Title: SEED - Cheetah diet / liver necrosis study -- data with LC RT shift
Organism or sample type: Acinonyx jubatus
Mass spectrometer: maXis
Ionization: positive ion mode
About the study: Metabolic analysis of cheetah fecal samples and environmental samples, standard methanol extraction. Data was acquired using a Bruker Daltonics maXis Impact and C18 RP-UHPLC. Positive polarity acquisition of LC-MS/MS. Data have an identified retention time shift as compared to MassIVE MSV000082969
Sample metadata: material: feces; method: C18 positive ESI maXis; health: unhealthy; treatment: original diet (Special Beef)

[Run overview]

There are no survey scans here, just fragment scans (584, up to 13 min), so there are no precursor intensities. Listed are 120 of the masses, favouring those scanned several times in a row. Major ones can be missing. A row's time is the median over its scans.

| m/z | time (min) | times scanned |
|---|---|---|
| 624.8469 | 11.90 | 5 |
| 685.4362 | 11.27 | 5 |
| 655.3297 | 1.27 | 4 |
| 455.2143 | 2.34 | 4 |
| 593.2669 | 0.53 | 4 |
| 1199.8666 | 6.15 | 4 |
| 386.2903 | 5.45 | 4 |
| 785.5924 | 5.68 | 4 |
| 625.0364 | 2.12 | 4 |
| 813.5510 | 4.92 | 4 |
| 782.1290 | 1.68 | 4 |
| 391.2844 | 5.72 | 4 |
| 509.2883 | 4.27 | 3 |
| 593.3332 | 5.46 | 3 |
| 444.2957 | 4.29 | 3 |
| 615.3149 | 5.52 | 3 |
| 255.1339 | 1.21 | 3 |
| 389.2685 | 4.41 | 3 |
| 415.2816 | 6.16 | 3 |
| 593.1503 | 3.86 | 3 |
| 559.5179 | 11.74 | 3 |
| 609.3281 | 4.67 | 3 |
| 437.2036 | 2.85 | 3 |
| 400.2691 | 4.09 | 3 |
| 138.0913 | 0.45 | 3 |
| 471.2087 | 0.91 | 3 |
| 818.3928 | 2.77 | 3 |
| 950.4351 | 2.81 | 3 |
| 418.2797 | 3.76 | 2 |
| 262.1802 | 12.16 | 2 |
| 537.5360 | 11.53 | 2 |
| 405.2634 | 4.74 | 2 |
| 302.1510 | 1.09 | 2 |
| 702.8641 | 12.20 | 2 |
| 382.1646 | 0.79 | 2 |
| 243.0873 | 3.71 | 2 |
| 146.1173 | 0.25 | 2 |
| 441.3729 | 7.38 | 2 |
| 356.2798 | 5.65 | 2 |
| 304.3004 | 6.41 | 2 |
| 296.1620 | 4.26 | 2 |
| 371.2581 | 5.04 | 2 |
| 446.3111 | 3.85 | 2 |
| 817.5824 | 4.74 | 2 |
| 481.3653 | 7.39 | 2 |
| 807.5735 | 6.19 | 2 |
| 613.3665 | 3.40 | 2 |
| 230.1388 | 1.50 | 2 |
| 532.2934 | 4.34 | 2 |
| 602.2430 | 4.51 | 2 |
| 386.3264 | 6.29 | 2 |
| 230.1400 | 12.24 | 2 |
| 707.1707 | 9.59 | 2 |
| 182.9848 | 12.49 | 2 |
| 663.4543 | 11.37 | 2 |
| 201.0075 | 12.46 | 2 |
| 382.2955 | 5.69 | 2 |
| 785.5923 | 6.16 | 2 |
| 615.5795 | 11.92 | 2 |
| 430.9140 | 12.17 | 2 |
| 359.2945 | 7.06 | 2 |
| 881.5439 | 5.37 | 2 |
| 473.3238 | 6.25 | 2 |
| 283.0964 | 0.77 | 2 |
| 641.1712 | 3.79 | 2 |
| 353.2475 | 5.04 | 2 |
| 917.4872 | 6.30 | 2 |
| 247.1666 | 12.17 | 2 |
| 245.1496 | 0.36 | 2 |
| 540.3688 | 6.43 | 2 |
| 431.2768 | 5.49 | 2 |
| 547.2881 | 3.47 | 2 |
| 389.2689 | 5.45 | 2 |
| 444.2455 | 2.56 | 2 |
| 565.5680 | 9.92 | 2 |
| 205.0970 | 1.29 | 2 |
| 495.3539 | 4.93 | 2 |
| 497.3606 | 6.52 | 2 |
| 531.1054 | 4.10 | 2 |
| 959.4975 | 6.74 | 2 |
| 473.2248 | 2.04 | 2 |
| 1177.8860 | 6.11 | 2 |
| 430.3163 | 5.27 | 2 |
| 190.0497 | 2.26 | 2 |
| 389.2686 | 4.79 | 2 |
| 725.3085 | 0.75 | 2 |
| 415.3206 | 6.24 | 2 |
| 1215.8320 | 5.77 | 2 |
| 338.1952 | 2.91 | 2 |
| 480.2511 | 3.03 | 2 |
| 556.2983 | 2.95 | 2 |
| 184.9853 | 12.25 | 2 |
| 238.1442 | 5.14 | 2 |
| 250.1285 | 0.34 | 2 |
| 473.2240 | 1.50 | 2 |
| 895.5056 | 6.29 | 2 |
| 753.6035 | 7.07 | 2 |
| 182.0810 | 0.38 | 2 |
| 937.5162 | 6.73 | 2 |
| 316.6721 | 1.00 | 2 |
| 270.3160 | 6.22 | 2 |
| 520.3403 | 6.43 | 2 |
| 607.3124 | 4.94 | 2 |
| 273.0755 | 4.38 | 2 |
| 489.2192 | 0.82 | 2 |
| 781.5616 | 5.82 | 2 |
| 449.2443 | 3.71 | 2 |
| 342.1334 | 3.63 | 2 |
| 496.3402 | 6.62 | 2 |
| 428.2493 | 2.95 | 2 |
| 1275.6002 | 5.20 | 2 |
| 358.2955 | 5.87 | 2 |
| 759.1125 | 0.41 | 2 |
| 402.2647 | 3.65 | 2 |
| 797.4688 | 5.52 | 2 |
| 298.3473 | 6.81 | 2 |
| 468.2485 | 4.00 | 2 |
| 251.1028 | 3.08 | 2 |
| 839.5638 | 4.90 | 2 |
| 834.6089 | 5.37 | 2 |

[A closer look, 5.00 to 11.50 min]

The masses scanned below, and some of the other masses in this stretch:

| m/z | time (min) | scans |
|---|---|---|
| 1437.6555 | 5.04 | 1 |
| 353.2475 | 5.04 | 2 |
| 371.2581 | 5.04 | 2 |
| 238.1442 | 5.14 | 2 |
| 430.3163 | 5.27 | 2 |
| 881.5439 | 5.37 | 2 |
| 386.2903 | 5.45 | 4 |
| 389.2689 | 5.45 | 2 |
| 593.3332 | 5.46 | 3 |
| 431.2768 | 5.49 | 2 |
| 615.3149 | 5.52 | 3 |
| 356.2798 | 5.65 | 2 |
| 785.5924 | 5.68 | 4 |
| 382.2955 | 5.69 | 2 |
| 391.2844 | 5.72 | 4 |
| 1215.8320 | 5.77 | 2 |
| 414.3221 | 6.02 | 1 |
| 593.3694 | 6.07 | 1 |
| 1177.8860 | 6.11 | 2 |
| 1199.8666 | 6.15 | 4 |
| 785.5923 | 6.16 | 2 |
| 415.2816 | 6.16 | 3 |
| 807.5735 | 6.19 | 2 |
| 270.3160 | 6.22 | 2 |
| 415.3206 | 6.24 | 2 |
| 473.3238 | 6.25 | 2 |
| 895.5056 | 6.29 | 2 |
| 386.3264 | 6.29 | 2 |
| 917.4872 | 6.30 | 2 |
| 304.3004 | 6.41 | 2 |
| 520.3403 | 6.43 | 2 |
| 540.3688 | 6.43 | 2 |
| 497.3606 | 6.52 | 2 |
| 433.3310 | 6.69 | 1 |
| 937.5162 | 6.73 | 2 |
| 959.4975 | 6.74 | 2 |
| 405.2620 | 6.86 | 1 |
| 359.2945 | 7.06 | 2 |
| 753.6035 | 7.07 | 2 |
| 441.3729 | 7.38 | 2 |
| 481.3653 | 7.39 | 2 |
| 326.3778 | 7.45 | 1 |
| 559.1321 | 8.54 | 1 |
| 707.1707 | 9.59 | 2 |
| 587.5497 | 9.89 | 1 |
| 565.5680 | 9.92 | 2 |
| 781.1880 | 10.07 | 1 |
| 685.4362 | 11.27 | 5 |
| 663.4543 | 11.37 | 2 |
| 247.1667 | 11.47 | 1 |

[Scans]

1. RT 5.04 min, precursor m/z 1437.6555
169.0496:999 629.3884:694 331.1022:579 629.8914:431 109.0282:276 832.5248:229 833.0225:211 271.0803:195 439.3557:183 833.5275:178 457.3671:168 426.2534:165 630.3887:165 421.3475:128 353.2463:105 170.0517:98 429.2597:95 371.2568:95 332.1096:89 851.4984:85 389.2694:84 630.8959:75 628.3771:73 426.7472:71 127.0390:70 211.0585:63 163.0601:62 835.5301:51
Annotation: Fragments with one fitting formula: 169.0496 C8H9O4+, 163.0601 C6H11O5+, 127.0390 C6H7O3+, 109.0282 C6H5O2+. No formula scored well. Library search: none.

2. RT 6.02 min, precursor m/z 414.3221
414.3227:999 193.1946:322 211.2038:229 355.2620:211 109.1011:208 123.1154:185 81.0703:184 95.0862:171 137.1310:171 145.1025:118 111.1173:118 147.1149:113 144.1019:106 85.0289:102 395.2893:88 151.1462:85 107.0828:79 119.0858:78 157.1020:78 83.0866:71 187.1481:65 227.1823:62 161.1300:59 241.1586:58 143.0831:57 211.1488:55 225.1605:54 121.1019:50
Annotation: Best ion formula, uncertain: C23H44NO5+. This scan alone may not settle the call.

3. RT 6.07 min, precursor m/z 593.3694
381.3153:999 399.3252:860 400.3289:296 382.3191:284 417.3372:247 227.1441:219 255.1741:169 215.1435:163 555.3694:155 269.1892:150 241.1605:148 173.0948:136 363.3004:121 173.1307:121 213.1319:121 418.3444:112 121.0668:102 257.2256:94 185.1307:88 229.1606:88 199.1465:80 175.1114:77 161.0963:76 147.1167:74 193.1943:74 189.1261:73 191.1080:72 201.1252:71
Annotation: Ion C33H53O9+, likely [M+H]+ of C33H52O9; structure open. This scan alone may not settle the call.
Peaks:
m/z 418.3444 C27H46O3+•
m/z 417.3372 C27H45O3+
m/z 399.3252 C27H43O2+
m/z 381.3153 C27H41O+
m/z 269.1892 C19H25O+
m/z 257.2256 C19H29+
m/z 255.1741 C18H23O+
m/z 215.1435 C15H19O+
m/z 193.1943 C14H25+
m/z 175.1114 C12H15O+
m/z 161.0963 C11H13O+
m/z 147.1167 C11H15+

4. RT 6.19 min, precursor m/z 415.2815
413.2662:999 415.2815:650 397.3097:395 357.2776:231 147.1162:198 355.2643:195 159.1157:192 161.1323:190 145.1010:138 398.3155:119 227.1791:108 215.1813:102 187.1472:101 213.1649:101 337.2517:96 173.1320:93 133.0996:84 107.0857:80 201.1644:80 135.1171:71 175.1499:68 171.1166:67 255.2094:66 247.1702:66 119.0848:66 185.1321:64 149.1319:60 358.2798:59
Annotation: Ion formula C24H40NaO4+; adduct and structure open.

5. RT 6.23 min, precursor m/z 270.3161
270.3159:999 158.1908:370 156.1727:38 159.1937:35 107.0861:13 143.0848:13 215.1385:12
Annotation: [M]+ of C18H40N, probably Dimethyldioctylammonium, CCCCCCCC[N+](C)(C)CCCCCCCC.
Structure candidates for C18H40N [M]+, most likely first:
Dimethyldioctylammonium, CCCCCCCC[N+](C)(C)CCCCCCCC 83%
none of these 17%
Peaks:
m/z 270.3159 precursor
m/z 158.1908 C10H24N+

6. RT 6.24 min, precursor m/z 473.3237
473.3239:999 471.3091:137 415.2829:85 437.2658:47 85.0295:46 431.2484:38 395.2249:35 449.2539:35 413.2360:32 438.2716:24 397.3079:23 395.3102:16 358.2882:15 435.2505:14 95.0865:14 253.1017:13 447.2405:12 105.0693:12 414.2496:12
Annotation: Ion C27H46NaO5+, likely [M+Na]+ of C27H46O5; structure open.

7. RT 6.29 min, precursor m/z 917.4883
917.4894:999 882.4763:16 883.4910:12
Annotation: Best ion formula, uncertain: C47H74NaO16+. This scan alone may not settle the call.

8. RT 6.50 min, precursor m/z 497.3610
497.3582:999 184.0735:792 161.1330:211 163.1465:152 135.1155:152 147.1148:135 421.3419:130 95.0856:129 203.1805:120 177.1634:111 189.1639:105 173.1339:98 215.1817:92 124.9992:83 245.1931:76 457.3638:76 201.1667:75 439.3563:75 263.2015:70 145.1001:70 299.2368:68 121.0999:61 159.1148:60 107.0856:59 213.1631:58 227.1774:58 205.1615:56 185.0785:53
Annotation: Fragments with one fitting formula: 161.1330 C12H17+, 107.0856 C8H11+, 95.0856 C7H11+. No formula scored well. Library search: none.

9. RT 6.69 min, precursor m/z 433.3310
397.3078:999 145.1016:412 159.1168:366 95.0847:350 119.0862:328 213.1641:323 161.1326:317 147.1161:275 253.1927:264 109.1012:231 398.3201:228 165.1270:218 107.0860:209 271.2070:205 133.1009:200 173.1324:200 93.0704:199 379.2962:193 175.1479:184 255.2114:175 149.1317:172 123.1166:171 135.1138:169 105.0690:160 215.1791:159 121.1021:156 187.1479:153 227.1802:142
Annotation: Ion formula C27H45O4+; adduct and structure open. Likely class: Steroids and steroid derivatives.
Structure candidates, most likely first:
3beta,4beta-dihydroxycholest-5-en-26-oate, CC(CCCC(C)C1CCC2C3CC=C4C(O)C(O)CCC4(C)C3CCC12C)C(=O)O as [M+H]+ 5%
trihydroxycholestanoic acid, CC(CCCC(C)C1CCC2C3C(O)CC4CC(O)CCC4(C)C3CC(O)C12C)C(=O)O as [M+H-H2O]+ 4%
CC(CCCC(C)C1CC(O)C2C3C(O)CC4CC(O)CCC4(C)C3CCC12C)C(=O)O as [M+H-H2O]+ 3%
CC(CCCC(C)C1C(O)CC2C3C(O)CC4CC(O)CCC4(C)C3CCC21C)C(=O)O as [M+H-H2O]+ 3%
none of these 85%
Peaks:
m/z 255.2114 C19H27+
m/z 215.1791 C16H23+
m/z 213.1641 C16H21+
m/z 187.1479 C14H19+
m/z 175.1479 C13H19+
m/z 173.1324 C13H17+
m/z 165.1270 C11H17O+
m/z 161.1326 C12H17+
m/z 159.1168 C12H15+
m/z 149.1317 C11H17+
m/z 147.1161 C11H15+
m/z 145.1016 C11H13+
m/z 133.1009 C10H13+
m/z 123.1166 C9H15+
m/z 119.0862 C9H11+
m/z 109.1012 C8H13+
m/z 107.0860 C8H11+
m/z 105.0690 C8H9+
m/z 95.0847 C7H11+
m/z 93.0704 C7H9+

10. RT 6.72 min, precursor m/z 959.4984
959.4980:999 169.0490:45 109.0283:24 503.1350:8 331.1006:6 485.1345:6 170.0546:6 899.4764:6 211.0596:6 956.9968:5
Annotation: Ion C49H76NaO17+, likely [M+Na]+ of C49H76O17; structure open. Another ion of the same compound would help confirm this.
Peaks:
m/z 959.4980 precursor
m/z 899.4764 C47H72NaO15+ loss of C2H4O2
m/z 211.0596 C10H11O5+
m/z 169.0490 C8H9O4+
m/z 109.0283 C6H5O2+

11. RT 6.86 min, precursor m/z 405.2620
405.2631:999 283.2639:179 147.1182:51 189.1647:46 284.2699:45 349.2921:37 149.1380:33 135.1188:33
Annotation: Best ion formula, uncertain: C22H38NaO5+. This scan alone may not settle the call.

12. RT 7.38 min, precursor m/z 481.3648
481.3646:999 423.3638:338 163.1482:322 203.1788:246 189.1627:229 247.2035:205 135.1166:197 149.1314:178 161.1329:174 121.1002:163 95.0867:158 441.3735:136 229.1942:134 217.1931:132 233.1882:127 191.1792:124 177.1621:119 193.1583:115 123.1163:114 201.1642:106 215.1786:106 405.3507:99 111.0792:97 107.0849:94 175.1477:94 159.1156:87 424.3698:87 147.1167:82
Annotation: Ion C30H50NaO3+, likely [M+Na]+ of C30H50O3; structure open.
Peaks:
m/z 481.3646 precursor
m/z 441.3735 C30H49O2+ loss of HNaO
m/z 405.3507 C30H45+
m/z 247.2035 C15H28NaO+
m/z 233.1882 C14H26NaO+
m/z 229.1942 C17H25+
m/z 215.1786 C16H23+
m/z 203.1788 C15H23+
m/z 201.1642 C15H21+
m/z 193.1583 C13H21O+
m/z 191.1792 C14H23+
m/z 189.1627 C14H21+
m/z 175.1477 C13H19+
m/z 163.1482 C12H19+
m/z 161.1329 C12H17+
m/z 149.1314 C11H17+
m/z 147.1167 C11H15+
m/z 135.1166 C10H15+
m/z 123.1163 C9H15+
m/z 121.1002 C9H13+
m/z 107.0849 C8H11+

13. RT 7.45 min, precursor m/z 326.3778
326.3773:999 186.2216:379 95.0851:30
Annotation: [M]+ of C22H48N; a weak lead is Didecyl-dimethylammonium, CCCCCCCCCC[N+](C)(C)CCCCCCCCCC or something close to it. This scan alone may not settle the call.
Peaks:
m/z 326.3773 precursor
m/z 186.2216 C12H28N+

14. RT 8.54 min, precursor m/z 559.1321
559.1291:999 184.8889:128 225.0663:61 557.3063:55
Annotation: Best ion formula, uncertain: C25H27N4O7S2+. This scan alone may not settle the call.

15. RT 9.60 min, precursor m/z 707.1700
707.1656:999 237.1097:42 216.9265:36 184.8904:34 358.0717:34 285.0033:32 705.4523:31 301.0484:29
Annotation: Likely siloxane background ion. This scan alone may not settle the call.

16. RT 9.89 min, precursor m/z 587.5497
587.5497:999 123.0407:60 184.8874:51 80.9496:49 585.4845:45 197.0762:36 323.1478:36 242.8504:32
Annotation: Likely inorganic or metal-containing ion. This scan alone may not settle the call.

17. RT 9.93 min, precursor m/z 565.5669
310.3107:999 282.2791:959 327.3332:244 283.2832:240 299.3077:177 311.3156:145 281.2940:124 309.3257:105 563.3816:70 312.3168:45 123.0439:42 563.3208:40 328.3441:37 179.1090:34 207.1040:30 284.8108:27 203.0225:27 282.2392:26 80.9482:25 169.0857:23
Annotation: Best ion formula, uncertain: C36H73N2O2+. This spectrum alone may not be enough to confirm it.
Structure candidates for C36H72N2O2 [M+H]+, most likely first:
N-[2-(hexadecanoylamino)ethyl]octadecanamide, CCCCCCCCCCCCCCCCCC(=O)NCCNC(=O)CCCCCCCCCCCCCCC 11%
CCCCCCCCCCCCCCCC(=O)NCCN(CC)C(=O)CCCCCCCCCCCCCCC (in silico) 5%
none of these 84%
Peaks:
m/z 310.3107 C20H40NO+
m/z 309.3257 C20H41N2+
m/z 282.2791 C18H36NO+
m/z 281.2940 C18H37N2+
m/z 123.0439 C7H7O2+

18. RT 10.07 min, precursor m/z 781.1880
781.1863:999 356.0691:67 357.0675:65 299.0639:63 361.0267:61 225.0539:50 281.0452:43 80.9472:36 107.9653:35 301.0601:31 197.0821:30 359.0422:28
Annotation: Likely siloxane background ion. This scan alone may not settle the call.

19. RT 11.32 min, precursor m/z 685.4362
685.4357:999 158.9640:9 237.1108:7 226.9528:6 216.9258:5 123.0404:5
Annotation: Best ion formula, uncertain: C42H63NaO4P+. This scan alone may not settle the call.

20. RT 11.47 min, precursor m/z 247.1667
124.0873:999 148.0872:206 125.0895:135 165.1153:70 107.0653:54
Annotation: Best ion formula, uncertain: C12H19N6+.
Peaks:
m/z 148.0872 C8H10N3+ loss of C4H9N3
m/z 124.0873 C6H10N3+

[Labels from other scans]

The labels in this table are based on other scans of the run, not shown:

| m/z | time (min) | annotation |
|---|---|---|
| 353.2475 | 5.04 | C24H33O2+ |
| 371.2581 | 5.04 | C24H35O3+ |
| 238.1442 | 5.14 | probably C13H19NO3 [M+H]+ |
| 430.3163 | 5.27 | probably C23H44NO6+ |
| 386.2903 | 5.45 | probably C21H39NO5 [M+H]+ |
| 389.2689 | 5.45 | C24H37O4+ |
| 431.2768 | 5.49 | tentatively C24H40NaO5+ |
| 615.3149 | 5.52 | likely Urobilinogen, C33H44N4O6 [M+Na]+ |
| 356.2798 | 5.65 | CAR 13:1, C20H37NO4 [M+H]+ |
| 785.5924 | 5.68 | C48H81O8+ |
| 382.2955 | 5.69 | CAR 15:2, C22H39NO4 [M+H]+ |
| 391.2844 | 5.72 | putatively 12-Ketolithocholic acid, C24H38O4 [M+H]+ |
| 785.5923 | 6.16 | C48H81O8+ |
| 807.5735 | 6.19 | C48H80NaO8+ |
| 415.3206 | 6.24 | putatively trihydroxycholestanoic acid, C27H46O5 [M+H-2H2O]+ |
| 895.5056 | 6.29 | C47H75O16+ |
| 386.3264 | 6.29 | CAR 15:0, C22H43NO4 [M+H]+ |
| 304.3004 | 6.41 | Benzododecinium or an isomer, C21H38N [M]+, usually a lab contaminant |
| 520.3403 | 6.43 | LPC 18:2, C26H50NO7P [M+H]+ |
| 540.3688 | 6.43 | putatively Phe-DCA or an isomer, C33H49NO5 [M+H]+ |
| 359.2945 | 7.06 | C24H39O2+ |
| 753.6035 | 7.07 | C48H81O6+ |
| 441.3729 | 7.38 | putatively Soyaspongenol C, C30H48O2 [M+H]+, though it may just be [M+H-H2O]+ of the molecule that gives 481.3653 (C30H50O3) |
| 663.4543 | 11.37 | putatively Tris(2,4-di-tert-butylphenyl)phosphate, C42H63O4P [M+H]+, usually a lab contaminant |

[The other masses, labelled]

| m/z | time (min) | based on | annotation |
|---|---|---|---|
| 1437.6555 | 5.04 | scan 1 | unknown |
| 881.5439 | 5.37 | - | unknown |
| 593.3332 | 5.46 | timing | probably [M+H]+ of the molecule that gives 615.3149 (likely Urobilinogen) |
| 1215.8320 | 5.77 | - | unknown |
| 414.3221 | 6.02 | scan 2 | tentatively C23H44NO5+ |
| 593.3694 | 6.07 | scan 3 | probably C33H52O9 [M+H]+ |
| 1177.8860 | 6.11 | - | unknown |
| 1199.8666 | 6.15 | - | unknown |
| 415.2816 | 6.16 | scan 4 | probably C24H40NaO4+ |
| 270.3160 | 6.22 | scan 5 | likely Dimethyldioctylammonium, C18H40N [M]+, usually a lab contaminant |
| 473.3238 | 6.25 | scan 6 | probably C27H46O5 [M+Na]+ |
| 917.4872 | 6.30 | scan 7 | tentatively C47H74NaO16+ |
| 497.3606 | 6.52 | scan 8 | unknown |
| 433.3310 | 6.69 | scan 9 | C27H45O4+ |
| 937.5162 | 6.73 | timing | probably [M+H]+ of the molecule that gives 959.4975 (C49H76O17) |
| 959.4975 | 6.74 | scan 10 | probably C49H76O17 [M+Na]+ |
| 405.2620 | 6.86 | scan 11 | tentatively C22H38NaO5+ |
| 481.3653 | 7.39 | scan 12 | probably C30H50O3 [M+Na]+ |
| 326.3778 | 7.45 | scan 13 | tentatively Didecyl-dimethylammonium or an isomer, C22H48N [M]+, usually a lab contaminant |
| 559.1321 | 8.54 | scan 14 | tentatively C25H27N4O7S2+ |
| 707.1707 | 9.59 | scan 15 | probably a siloxane background ion |
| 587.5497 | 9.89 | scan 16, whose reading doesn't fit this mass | unknown |
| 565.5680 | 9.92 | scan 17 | tentatively C36H73N2O2+ |
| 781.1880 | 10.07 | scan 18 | probably a siloxane background ion |
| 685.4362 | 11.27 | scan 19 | tentatively C42H63NaO4P+ |
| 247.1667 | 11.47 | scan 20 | tentatively C12H19N6+ |

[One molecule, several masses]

- At 5.52 min, 2 masses probably come from one molecule, likely Urobilinogen (C33H44N4O6): 615.3149 [M+Na]+ and 593.3332 [M+H]+.
- At 6.74 min, 2 masses probably come from one molecule, C49H76O17: 959.4975 [M+Na]+ and 937.5162 [M+H]+.